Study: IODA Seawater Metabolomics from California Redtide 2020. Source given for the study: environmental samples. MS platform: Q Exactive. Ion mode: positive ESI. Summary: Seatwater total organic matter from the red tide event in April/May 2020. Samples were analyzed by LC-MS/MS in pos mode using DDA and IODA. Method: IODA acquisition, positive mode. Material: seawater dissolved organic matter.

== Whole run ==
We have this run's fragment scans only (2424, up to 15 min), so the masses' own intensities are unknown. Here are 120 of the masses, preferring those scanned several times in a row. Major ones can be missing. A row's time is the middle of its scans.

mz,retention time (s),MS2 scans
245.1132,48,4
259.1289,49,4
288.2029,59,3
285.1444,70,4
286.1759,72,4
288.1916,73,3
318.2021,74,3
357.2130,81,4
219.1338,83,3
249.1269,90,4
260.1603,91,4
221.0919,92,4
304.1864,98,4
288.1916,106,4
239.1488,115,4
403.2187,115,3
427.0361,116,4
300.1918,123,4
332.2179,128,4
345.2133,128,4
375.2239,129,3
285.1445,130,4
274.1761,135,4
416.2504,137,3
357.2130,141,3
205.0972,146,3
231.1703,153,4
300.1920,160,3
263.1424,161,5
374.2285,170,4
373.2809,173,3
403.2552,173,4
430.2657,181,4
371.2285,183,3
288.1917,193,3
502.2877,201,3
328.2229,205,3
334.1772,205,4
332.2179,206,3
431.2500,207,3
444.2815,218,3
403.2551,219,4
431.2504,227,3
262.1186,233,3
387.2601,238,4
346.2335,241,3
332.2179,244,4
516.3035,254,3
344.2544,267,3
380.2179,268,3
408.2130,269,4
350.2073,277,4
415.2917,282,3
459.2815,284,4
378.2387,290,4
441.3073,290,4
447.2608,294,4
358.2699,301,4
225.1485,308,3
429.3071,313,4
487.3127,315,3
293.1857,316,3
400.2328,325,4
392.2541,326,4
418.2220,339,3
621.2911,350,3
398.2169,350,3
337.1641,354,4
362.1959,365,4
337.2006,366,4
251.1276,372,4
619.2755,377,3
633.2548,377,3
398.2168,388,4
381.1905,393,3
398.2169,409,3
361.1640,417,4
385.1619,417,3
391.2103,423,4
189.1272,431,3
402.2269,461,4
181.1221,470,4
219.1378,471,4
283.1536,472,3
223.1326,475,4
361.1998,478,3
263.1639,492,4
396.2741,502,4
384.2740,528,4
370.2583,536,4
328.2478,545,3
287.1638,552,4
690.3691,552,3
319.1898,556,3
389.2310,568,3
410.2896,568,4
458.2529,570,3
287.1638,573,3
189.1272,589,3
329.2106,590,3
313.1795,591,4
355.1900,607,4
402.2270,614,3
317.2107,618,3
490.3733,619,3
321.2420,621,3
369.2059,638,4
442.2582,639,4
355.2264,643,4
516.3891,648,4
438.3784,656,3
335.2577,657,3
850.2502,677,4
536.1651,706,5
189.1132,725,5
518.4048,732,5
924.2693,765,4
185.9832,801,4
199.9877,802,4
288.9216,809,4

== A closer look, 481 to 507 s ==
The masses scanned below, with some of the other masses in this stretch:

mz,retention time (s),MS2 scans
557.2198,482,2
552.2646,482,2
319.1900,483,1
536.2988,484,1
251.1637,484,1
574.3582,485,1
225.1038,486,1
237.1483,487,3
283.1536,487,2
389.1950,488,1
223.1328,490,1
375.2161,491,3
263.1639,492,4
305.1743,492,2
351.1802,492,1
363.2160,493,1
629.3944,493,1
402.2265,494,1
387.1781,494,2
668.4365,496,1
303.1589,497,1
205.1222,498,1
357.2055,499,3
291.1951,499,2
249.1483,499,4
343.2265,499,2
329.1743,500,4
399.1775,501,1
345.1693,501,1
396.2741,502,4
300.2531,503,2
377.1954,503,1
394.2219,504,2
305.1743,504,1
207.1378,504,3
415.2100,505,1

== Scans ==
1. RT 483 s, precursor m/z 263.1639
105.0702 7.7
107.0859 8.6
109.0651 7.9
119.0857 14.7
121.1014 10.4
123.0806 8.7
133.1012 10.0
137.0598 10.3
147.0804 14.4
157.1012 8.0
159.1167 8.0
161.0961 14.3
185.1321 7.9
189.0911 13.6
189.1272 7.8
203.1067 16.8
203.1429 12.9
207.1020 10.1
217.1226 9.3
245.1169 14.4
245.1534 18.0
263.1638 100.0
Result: The ion is C16H23O3+.
Fragment ions:
  263.1638: precursor
  245.1534: C16H21O2+
  217.1226: C14H17O2+
  207.1020: C12H15O3+
  203.1429: C14H19O+
  203.1067: C13H15O2+
  189.1272: C13H17O+
  189.0911: C12H13O2+
  185.1321: C14H17+
  161.0961: C11H13O+
  159.1167: C12H15+
  157.1012: C12H13+
  137.0598: C8H9O2+
  123.0806: C8H11O+
  121.1014: C9H13+
  119.0857: C9H11+
  109.0651: C7H9O+
  107.0859: C8H11+
  105.0702: C8H9+

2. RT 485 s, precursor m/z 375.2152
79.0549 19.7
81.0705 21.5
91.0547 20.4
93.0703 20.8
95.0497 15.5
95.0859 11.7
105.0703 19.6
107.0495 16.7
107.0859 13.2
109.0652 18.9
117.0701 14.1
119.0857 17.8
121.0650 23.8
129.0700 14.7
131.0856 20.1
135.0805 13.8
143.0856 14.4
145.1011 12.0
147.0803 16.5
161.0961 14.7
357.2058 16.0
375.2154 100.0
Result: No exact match. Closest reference: Bufarenogin, CC12CCC(O)CC1CCC1C2C(=O)C(O)C2(C)C(c3ccc(=O)oc3)CCC12O ([M+H]+ 417.2272), shifted by -42.0106 (-C2H2O). So [M+H]+ of C22H30O5. The scaffold is a hypothesis.
Fragment ions:
  375.2154: precursor
  357.2058: C22H29O4+
  161.0961: C11H13O+
  143.0856: C11H11+
  135.0805: C9H11O+
  131.0856: C10H11+
  129.0700: C10H9+
  121.0650: C8H9O+
  119.0857: C9H11+
  117.0701: C9H9+
  109.0652: C7H9O+
  107.0859: C8H11+
  107.0495: C7H7O+
  105.0703: C8H9+
  95.0859: C7H11+
  95.0497: C6H7O+
  93.0703: C7H9+
  91.0547: C7H7+
  81.0705: C6H9+
  79.0549: C6H7+

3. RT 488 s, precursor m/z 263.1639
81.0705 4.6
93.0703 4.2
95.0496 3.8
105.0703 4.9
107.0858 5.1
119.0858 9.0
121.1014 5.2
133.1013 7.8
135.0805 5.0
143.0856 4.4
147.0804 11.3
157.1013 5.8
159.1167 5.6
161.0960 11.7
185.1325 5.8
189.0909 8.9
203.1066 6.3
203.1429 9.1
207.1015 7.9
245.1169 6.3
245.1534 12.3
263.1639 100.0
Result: The ion is C16H23O3+.
Fragment ions:
  263.1639: precursor
  245.1534: C16H21O2+
  207.1015: C12H15O3+
  203.1429: C14H19O+
  203.1066: C13H15O2+
  189.0909: C12H13O2+
  185.1325: C14H17+
  161.0960: C11H13O+
  159.1167: C12H15+
  157.1013: C12H13+
  143.0856: C11H11+
  135.0805: C9H11O+
  121.1014: C9H13+
  119.0858: C9H11+
  107.0858: C8H11+
  105.0703: C8H9+
  95.0496: C6H7O+
  93.0703: C7H9+
  81.0705: C6H9+

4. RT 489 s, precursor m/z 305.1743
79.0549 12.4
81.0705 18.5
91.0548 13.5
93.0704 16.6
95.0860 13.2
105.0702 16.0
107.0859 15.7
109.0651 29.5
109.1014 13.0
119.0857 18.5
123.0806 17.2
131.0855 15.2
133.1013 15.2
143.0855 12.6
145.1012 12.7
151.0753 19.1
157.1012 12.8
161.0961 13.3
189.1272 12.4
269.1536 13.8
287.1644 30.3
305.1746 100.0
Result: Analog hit: 12,15-dihydroxy-7-methyl-8-oxabicyclo[11.3.0]hexadeca-2,10-dien-9-one | CC1CCCC=CC2CC(O)CC2C(O)C=CC(=O)O1 | [M+H-H2O]+ | delta +42.0106 | +C2H2O. Ion formula C18H25O4+. The formula is firmer than the structure.
Fragment ions:
  305.1746: precursor
  287.1644: C18H23O3+
  269.1536: C18H21O2+
  189.1272: C13H17O+
  161.0961: C11H13O+
  157.1012: C12H13+
  151.0753: C9H11O2+
  143.0855: C11H11+
  131.0855: C10H11+
  123.0806: C8H11O+
  119.0857: C9H11+
  109.1014: C8H13+
  109.0651: C7H9O+
  107.0859: C8H11+
  105.0702: C8H9+
  95.0860: C7H11+
  93.0704: C7H9+
  91.0548: C7H7+
  81.0705: C6H9+
  79.0549: C6H7+

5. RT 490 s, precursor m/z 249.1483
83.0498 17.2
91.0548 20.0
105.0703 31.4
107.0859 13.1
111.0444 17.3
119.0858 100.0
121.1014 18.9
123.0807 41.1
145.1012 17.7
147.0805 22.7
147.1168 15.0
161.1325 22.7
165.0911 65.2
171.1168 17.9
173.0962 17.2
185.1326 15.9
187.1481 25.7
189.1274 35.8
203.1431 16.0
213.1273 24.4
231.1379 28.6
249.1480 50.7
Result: C15H21O3+; most likely C15H20O3 as [M+H]+. No structure assigned.
Fragment ions:
  249.1480: precursor
  231.1379: C15H19O2+
  213.1273: C15H17O+
  203.1431: C14H19O+
  189.1274: C13H17O+
  187.1481: C14H19+
  185.1326: C14H17+
  173.0962: C12H13O+
  171.1168: C13H15+
  165.0911: C10H13O2+
  161.1325: C12H17+
  147.1168: C11H15+
  123.0807: C8H11O+
  121.1014: C9H13+
  119.0858: C9H11+
  111.0444: C6H7O2+
  107.0859: C8H11+
  105.0703: C8H9+
  91.0548: C7H7+
  83.0498: C5H7O+

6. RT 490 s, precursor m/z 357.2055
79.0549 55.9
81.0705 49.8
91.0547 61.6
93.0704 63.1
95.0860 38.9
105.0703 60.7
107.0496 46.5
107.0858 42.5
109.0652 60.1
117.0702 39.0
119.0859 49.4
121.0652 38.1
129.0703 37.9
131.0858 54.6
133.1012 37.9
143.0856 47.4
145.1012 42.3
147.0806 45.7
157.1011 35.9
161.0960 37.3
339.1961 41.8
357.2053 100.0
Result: The ion is C22H29O4+.
Fragment ions:
  357.2053: precursor
  339.1961: C22H27O3+
  161.0960: C11H13O+
  157.1011: C12H13+
  143.0856: C11H11+
  131.0858: C10H11+
  129.0703: C10H9+
  121.0652: C8H9O+
  119.0859: C9H11+
  117.0702: C9H9+
  109.0652: C7H9O+
  107.0858: C8H11+
  107.0496: C7H7O+
  105.0703: C8H9+
  95.0860: C7H11+
  93.0704: C7H9+
  91.0547: C7H7+
  81.0705: C6H9+
  79.0549: C6H7+

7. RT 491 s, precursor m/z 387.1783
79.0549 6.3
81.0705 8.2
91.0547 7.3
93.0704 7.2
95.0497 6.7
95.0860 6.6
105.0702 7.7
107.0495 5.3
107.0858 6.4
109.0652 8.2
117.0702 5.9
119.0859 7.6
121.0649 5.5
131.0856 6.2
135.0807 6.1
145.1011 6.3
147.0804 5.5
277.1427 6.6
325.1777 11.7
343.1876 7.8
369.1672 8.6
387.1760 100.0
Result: C20H28NaO6+; most likely C20H28O6 as [M+Na]+. No structure assigned.
Fragment ions:
  387.1760: precursor
  369.1672: C20H26NaO5+
  343.1876: C19H28NaO4+
  325.1777: C19H26NaO3+
  277.1427: C16H21O4+
  135.0807: C9H11O+
  131.0856: C10H11+
  121.0649: C8H9O+
  119.0859: C9H11+
  117.0702: C9H9+
  109.0652: C7H9O+
  107.0858: C8H11+
  107.0495: C7H7O+
  105.0702: C8H9+
  95.0860: C7H11+
  95.0497: C6H7O+
  93.0704: C7H9+
  91.0547: C7H7+
  81.0705: C6H9+
  79.0549: C6H7+

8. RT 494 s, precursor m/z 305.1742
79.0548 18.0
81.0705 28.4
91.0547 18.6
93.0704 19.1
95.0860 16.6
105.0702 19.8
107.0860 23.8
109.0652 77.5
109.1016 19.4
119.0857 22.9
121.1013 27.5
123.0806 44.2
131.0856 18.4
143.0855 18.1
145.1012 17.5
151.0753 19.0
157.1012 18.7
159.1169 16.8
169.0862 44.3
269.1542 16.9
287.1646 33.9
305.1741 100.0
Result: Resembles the [M+H-H2O]+ spectrum of 12,15-dihydroxy-7-methyl-8-oxabicyclo[11.3.0]hexadeca-2,10-dien-9-one (CC1CCCC=CC2CC(O)CC2C(O)C=CC(=O)O1, m/z 263.1642); the precursor differs by +C2H2O. Ion formula C18H25O4+. Treat the relationship as a lead only.
Fragment ions:
  305.1741: precursor
  287.1646: C18H23O3+
  269.1542: C18H21O2+
  159.1169: C12H15+
  157.1012: C12H13+
  151.0753: C9H11O2+
  143.0855: C11H11+
  131.0856: C10H11+
  123.0806: C8H11O+
  121.1013: C9H13+
  119.0857: C9H11+
  109.1016: C8H13+
  109.0652: C7H9O+
  107.0860: C8H11+
  105.0702: C8H9+
  95.0860: C7H11+
  93.0704: C7H9+
  91.0547: C7H7+
  81.0705: C6H9+
  79.0548: C6H7+

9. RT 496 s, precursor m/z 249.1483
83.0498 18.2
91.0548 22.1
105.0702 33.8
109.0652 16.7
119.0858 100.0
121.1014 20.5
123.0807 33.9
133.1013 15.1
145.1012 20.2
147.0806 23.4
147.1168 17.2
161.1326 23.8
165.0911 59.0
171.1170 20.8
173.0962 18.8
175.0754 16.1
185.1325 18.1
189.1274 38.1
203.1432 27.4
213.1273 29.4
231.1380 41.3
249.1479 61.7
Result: C15H21O3+; most likely C15H20O3 as [M+H]+. No structure assigned.
Fragment ions:
  249.1479: precursor
  231.1380: C15H19O2+
  213.1273: C15H17O+
  203.1432: C14H19O+
  189.1274: C13H17O+
  185.1325: C14H17+
  175.0754: C11H11O2+
  173.0962: C12H13O+
  171.1170: C13H15+
  165.0911: C10H13O2+
  161.1326: C12H17+
  147.1168: C11H15+
  123.0807: C8H11O+
  121.1014: C9H13+
  119.0858: C9H11+
  109.0652: C7H9O+
  105.0702: C8H9+
  91.0548: C7H7+
  83.0498: C5H7O+

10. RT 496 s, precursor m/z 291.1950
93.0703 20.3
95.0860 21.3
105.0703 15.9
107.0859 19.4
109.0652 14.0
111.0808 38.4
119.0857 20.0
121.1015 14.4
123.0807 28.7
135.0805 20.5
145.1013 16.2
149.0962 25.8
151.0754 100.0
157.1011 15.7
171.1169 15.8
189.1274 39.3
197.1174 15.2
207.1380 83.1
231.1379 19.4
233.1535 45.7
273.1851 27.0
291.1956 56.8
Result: The ion is C18H27O3+.
Fragment ions:
  291.1956: precursor
  273.1851: C18H25O2+
  233.1535: C15H21O2+
  231.1379: C15H19O2+
  207.1380: C13H19O2+
  197.1174: C11H17O3+
  189.1274: C13H17O+
  171.1169: C13H15+
  157.1011: C12H13+
  151.0754: C9H11O2+
  149.0962: C10H13O+
  135.0805: C9H11O+
  123.0807: C8H11O+
  121.1015: C9H13+
  119.0857: C9H11+
  111.0808: C7H11O+
  109.0652: C7H9O+
  107.0859: C8H11+
  105.0703: C8H9+
  95.0860: C7H11+
  93.0703: C7H9+

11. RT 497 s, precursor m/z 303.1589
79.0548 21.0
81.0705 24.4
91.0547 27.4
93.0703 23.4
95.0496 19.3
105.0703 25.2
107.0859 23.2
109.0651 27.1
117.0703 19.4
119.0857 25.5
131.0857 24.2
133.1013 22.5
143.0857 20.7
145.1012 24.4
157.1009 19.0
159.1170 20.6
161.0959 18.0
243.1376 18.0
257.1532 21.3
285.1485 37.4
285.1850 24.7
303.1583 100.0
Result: The ion is C18H23O4+.
Fragment ions:
  303.1583: precursor
  285.1485: C18H21O3+
  257.1532: C17H21O2+
  243.1376: C16H19O2+
  161.0959: C11H13O+
  159.1170: C12H15+
  157.1009: C12H13+
  143.0857: C11H11+
  131.0857: C10H11+
  119.0857: C9H11+
  117.0703: C9H9+
  109.0651: C7H9O+
  107.0859: C8H11+
  105.0703: C8H9+
  95.0496: C6H7O+
  93.0703: C7H9+
  91.0547: C7H7+
  81.0705: C6H9+
  79.0548: C6H7+

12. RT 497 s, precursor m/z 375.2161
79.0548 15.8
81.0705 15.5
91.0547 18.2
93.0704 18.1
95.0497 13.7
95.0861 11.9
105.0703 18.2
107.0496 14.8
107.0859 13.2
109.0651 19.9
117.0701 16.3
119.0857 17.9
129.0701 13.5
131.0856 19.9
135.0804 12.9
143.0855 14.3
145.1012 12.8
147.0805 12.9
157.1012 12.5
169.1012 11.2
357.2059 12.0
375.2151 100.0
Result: The ion is C22H31O5+.
Fragment ions:
  375.2151: precursor
  357.2059: C22H29O4+
  169.1012: C13H13+
  157.1012: C12H13+
  143.0855: C11H11+
  135.0804: C9H11O+
  131.0856: C10H11+
  129.0701: C10H9+
  119.0857: C9H11+
  117.0701: C9H9+
  109.0651: C7H9O+
  107.0859: C8H11+
  107.0496: C7H7O+
  105.0703: C8H9+
  95.0861: C7H11+
  95.0497: C6H7O+
  93.0704: C7H9+
  91.0547: C7H7+
  81.0705: C6H9+
  79.0548: C6H7+

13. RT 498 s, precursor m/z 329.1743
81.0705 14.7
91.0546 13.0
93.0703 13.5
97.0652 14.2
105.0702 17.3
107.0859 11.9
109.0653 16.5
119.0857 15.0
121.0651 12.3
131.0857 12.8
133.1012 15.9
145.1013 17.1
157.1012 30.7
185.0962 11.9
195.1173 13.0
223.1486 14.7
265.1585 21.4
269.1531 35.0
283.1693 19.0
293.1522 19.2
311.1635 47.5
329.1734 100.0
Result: The ion is C20H25O4+.
Fragment ions:
  329.1734: precursor
  311.1635: C20H23O3+
  283.1693: C19H23O2+
  269.1531: C18H21O2+
  265.1585: C19H21O+
  223.1486: C17H19+
  195.1173: C15H15+
  185.0962: C13H13O+
  157.1012: C12H13+
  131.0857: C10H11+
  121.0651: C8H9O+
  119.0857: C9H11+
  109.0653: C7H9O+
  107.0859: C8H11+
  105.0702: C8H9+
  97.0652: C6H9O+
  93.0703: C7H9+
  91.0546: C7H7+
  81.0705: C6H9+

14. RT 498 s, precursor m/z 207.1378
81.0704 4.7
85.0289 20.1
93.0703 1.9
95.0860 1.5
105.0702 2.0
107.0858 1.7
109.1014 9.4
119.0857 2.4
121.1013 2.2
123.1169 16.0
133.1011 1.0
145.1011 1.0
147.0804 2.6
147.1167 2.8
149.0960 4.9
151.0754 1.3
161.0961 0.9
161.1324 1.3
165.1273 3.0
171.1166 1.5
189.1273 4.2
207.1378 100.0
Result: The ion is C13H19O2+.
Fragment ions:
  207.1378: precursor
  189.1273: C13H17O+
  171.1166: C13H15+
  165.1273: C11H17O+
  161.1324: C12H17+
  161.0961: C11H13O+
  151.0754: C9H11O2+
  149.0960: C10H13O+
  147.1167: C11H15+
  123.1169: C9H15+
  121.1013: C9H13+
  119.0857: C9H11+
  109.1014: C8H13+
  107.0858: C8H11+
  105.0702: C8H9+
  95.0860: C7H11+
  93.0703: C7H9+
  85.0289: C4H5O2+
  81.0704: C6H9+

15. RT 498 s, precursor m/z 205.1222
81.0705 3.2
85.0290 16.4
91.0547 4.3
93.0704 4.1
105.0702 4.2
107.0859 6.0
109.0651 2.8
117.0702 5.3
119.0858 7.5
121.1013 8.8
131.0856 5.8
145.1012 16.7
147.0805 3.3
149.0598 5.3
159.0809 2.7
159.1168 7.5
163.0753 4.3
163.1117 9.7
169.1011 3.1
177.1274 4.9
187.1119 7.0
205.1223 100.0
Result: The ion is C13H17O2+.
Fragment ions:
  205.1223: precursor
  187.1119: C13H15O+
  177.1274: C12H17O+
  169.1011: C13H13+
  163.1117: C11H15O+
  163.0753: C10H11O2+
  159.1168: C12H15+
  159.0809: C11H11O+
  149.0598: C9H9O2+
  131.0856: C10H11+
  121.1013: C9H13+
  119.0858: C9H11+
  117.0702: C9H9+
  109.0651: C7H9O+
  107.0859: C8H11+
  105.0702: C8H9+
  93.0704: C7H9+
  91.0547: C7H7+
  85.0290: C4H5O2+
  81.0705: C6H9+

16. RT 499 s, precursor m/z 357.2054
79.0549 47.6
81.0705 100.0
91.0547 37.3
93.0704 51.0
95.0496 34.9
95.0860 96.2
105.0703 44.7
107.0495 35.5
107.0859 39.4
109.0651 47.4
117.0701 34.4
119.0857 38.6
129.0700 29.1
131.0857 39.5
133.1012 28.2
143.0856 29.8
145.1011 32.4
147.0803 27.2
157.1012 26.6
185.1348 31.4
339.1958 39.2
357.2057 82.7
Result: The ion is C22H29O4+.
Fragment ions:
  357.2057: precursor
  339.1958: C22H27O3+
  157.1012: C12H13+
  143.0856: C11H11+
  131.0857: C10H11+
  129.0700: C10H9+
  119.0857: C9H11+
  117.0701: C9H9+
  109.0651: C7H9O+
  107.0859: C8H11+
  107.0495: C7H7O+
  105.0703: C8H9+
  95.0860: C7H11+
  95.0496: C6H7O+
  93.0704: C7H9+
  91.0547: C7H7+
  81.0705: C6H9+
  79.0549: C6H7+

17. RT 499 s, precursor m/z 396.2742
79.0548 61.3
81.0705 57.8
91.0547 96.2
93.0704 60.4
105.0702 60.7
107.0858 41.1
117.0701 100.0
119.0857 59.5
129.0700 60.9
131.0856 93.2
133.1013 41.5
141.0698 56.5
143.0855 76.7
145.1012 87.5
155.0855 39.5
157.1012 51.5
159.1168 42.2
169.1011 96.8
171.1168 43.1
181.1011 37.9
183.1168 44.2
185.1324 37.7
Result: The ion is C22H38NO5+.
Fragment ions:
  185.1324: C14H17+
  183.1168: C14H15+
  181.1011: C14H13+
  171.1168: C13H15+
  169.1011: C13H13+
  159.1168: C12H15+
  157.1012: C12H13+
  155.0855: C12H11+
  143.0855: C11H11+
  141.0698: C11H9+
  131.0856: C10H11+
  129.0700: C10H9+
  119.0857: C9H11+
  117.0701: C9H9+
  107.0858: C8H11+
  105.0702: C8H9+
  93.0704: C7H9+
  91.0547: C7H7+
  81.0705: C6H9+
  79.0548: C6H7+

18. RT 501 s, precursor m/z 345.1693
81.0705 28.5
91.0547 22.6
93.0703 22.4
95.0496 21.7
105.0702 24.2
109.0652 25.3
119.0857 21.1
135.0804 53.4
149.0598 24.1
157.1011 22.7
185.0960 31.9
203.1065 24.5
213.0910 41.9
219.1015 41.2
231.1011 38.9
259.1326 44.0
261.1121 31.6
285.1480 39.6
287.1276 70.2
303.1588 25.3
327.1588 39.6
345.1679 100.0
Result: The ion is C20H25O5+.
Fragment ions:
  345.1679: precursor
  327.1588: C20H23O4+
  303.1588: C18H23O4+
  287.1276: C17H19O4+
  285.1480: C18H21O3+
  261.1121: C15H17O4+
  259.1326: C16H19O3+
  231.1011: C14H15O3+
  219.1015: C13H15O3+
  213.0910: C14H13O2+
  203.1065: C13H15O2+
  185.0960: C13H13O+
  157.1011: C12H13+
  149.0598: C9H9O2+
  135.0804: C9H11O+
  119.0857: C9H11+
  109.0652: C7H9O+
  105.0702: C8H9+
  95.0496: C6H7O+
  93.0703: C7H9+
  91.0547: C7H7+
  81.0705: C6H9+

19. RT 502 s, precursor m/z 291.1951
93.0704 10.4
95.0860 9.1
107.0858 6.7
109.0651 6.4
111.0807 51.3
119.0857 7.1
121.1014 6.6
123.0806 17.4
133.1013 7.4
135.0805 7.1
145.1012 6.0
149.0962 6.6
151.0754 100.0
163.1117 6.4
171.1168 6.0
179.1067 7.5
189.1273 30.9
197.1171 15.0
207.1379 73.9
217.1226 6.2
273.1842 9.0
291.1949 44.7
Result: The ion is C18H27O3+.
Fragment ions:
  291.1949: precursor
  273.1842: C18H25O2+
  217.1226: C14H17O2+
  207.1379: C13H19O2+
  197.1171: C11H17O3+
  189.1273: C13H17O+
  179.1067: C11H15O2+
  171.1168: C13H15+
  163.1117: C11H15O+
  151.0754: C9H11O2+
  149.0962: C10H13O+
  135.0805: C9H11O+
  123.0806: C8H11O+
  121.1014: C9H13+
  119.0857: C9H11+
  111.0807: C7H11O+
  109.0651: C7H9O+
  107.0858: C8H11+
  95.0860: C7H11+
  93.0704: C7H9+

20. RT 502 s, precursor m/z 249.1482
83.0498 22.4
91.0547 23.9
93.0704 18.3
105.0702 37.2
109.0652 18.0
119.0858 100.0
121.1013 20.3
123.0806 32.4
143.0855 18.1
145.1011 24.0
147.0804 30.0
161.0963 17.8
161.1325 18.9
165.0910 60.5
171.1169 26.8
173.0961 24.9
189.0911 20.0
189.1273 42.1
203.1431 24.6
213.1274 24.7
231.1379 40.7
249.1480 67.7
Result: C15H21O3+; most likely C15H20O3 as [M+H]+. No structure assigned.
Fragment ions:
  249.1480: precursor
  231.1379: C15H19O2+
  213.1274: C15H17O+
  203.1431: C14H19O+
  189.1273: C13H17O+
  189.0911: C12H13O2+
  173.0961: C12H13O+
  171.1169: C13H15+
  165.0910: C10H13O2+
  161.1325: C12H17+
  161.0963: C11H13O+
  143.0855: C11H11+
  123.0806: C8H11O+
  121.1013: C9H13+
  119.0858: C9H11+
  109.0652: C7H9O+
  105.0702: C8H9+
  93.0704: C7H9+
  91.0547: C7H7+
  83.0498: C5H7O+

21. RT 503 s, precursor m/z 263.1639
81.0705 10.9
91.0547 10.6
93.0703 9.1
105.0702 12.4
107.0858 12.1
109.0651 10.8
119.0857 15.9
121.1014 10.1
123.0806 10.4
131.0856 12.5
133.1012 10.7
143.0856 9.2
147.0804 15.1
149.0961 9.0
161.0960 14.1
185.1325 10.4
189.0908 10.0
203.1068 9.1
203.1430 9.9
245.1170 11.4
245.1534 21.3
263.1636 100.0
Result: The ion is C16H23O3+.
Fragment ions:
  263.1636: precursor
  245.1534: C16H21O2+
  203.1430: C14H19O+
  203.1068: C13H15O2+
  189.0908: C12H13O2+
  185.1325: C14H17+
  161.0960: C11H13O+
  149.0961: C10H13O+
  143.0856: C11H11+
  131.0856: C10H11+
  123.0806: C8H11O+
  121.1014: C9H13+
  119.0857: C9H11+
  109.0651: C7H9O+
  107.0858: C8H11+
  105.0702: C8H9+
  93.0703: C7H9+
  91.0547: C7H7+
  81.0705: C6H9+

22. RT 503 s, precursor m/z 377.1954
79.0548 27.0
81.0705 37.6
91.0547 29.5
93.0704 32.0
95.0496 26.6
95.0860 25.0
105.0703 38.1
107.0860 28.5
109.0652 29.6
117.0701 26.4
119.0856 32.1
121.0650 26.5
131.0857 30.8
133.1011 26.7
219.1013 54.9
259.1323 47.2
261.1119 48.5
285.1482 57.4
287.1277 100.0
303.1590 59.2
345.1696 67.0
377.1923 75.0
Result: Neutral losses: CH4O to 345.1696. Tentative formulas, best first: C21H29O6+, score 0.87. If right, neutral C21H28O6, [M+H]+. Under C21H29O6+: assigned product ions: 345.1696 C20H25O5+, 303.1590 C18H23O4+, 287.1277 C17H19O4+, 285.1482 C18H21O3+, 261.1119 C15H17O4+, 259.1323 C16H19O3+, 219.1013 C13H15O3+, 131.0857 C10H11+, 121.0650 C8H9O+, 119.0856 C9H11+, 117.0701 C9H9+, 109.0652 C7H9O+, 107.0860 C8H11+, 105.0703 C8H9+, 95.0860 C7H11+, 95.0496 C6H7O+, 93.0704 C7H9+, 91.0547 C7H7+, 81.0705 C6H9+, 79.0548 C6H7+.

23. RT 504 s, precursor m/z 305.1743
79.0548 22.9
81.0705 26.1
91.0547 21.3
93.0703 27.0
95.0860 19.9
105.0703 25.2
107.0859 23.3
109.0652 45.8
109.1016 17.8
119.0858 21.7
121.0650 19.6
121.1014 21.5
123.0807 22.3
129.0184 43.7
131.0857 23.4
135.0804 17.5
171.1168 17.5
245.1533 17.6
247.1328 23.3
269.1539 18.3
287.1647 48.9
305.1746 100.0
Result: The ion is C18H25O4+.
Fragment ions:
  305.1746: precursor
  287.1647: C18H23O3+
  269.1539: C18H21O2+
  247.1328: C15H19O3+
  245.1533: C16H21O2+
  171.1168: C13H15+
  135.0804: C9H11O+
  131.0857: C10H11+
  129.0184: C5H5O4+
  123.0807: C8H11O+
  121.1014: C9H13+
  121.0650: C8H9O+
  119.0858: C9H11+
  109.1016: C8H13+
  109.0652: C7H9O+
  107.0859: C8H11+
  105.0703: C8H9+
  95.0860: C7H11+
  93.0703: C7H9+
  91.0547: C7H7+
  81.0705: C6H9+
  79.0548: C6H7+

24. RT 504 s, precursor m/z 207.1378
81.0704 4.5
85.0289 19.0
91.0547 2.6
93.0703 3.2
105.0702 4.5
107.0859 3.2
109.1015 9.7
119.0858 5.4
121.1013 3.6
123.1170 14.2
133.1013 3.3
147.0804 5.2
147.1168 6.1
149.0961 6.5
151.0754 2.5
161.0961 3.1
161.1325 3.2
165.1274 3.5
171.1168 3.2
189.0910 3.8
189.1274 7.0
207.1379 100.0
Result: The ion is C13H19O2+.
Fragment ions:
  207.1379: precursor
  189.1274: C13H17O+
  171.1168: C13H15+
  165.1274: C11H17O+
  161.1325: C12H17+
  161.0961: C11H13O+
  151.0754: C9H11O2+
  149.0961: C10H13O+
  147.1168: C11H15+
  123.1170: C9H15+
  121.1013: C9H13+
  119.0858: C9H11+
  109.1015: C8H13+
  107.0859: C8H11+
  105.0702: C8H9+
  93.0703: C7H9+
  91.0547: C7H7+
  85.0289: C4H5O2+
  81.0704: C6H9+

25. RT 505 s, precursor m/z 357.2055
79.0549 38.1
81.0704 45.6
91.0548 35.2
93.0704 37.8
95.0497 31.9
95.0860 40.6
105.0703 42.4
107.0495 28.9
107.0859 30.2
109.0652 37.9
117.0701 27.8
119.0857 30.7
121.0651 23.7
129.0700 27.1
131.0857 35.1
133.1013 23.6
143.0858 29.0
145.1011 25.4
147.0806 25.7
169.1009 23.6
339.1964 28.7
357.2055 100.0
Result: The ion is C22H29O4+.
Fragment ions:
  357.2055: precursor
  339.1964: C22H27O3+
  169.1009: C13H13+
  143.0858: C11H11+
  131.0857: C10H11+
  129.0700: C10H9+
  121.0651: C8H9O+
  119.0857: C9H11+
  117.0701: C9H9+
  109.0652: C7H9O+
  107.0859: C8H11+
  107.0495: C7H7O+
  105.0703: C8H9+
  95.0860: C7H11+
  95.0497: C6H7O+
  93.0704: C7H9+
  91.0548: C7H7+
  81.0704: C6H9+
  79.0549: C6H7+

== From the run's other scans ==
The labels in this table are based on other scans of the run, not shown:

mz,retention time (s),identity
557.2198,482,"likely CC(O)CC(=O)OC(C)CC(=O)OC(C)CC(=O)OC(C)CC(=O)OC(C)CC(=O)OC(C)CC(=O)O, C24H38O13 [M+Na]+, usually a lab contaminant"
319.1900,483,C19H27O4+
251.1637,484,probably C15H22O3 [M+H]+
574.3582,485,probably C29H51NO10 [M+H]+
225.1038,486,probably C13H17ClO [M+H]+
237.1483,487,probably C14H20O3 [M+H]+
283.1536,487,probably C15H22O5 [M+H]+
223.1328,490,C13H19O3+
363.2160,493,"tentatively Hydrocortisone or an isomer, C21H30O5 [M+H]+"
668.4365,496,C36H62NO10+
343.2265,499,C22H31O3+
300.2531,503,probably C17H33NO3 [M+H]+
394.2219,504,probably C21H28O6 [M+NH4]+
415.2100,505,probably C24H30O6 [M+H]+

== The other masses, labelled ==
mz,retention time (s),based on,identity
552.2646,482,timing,"probably [M+NH4]+ of the molecule that gives 557.2198 (C24H38O13), usually a lab contaminant"
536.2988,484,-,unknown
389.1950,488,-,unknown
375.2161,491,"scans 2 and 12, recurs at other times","probably C22H30O5 [M+H]+ (perhaps background, or a peak's tail)"
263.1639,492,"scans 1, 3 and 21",C16H23O3+
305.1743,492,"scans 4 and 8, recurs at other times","C18H25O4+ (perhaps background, or a peak's tail)"
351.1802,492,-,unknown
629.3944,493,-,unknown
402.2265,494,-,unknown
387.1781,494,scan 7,probably C20H28O6 [M+Na]+
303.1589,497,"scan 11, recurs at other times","C18H23O4+ (perhaps background, or a peak's tail)"
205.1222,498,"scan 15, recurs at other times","C13H17O2+ (perhaps background, or a peak's tail)"
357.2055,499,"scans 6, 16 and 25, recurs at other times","C22H29O4+ (perhaps background, or a peak's tail)"
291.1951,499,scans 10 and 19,C18H27O3+
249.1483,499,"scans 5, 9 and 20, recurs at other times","probably C15H20O3 [M+H]+ (perhaps background, or a peak's tail)"
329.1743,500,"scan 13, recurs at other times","C20H25O4+ (perhaps background, or a peak's tail)"
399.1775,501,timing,probably [M+Na]+ of the molecule that gives 394.2219 (C21H28O6)
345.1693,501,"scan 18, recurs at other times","C20H25O5+ (perhaps background, or a peak's tail)"
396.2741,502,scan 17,C22H38NO5+
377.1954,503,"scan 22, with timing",probably [M+H]+ of the molecule that gives 394.2219 (C21H28O6)
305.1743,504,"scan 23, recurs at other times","C18H25O4+ (perhaps background, or a peak's tail)"
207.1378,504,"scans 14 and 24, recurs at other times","C13H19O2+ (perhaps background, or a peak's tail)"

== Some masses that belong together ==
- At 482 s, 2 masses probably come from one molecule, likely CC(O)CC(=O)OC(C)CC(=O)OC(C)CC(=O)OC(C)CC(=O)OC(C)CC(=O)OC(C)CC(=O)O (C24H38O13), usually a lab contaminant: 557.2198 [M+Na]+ and 552.2646 [M+NH4]+.
- At 504 s, 3 masses probably come from one molecule, C21H28O6: 394.2219 [M+NH4]+, 377.1954 [M+H]+ and 399.1775 [M+Na]+.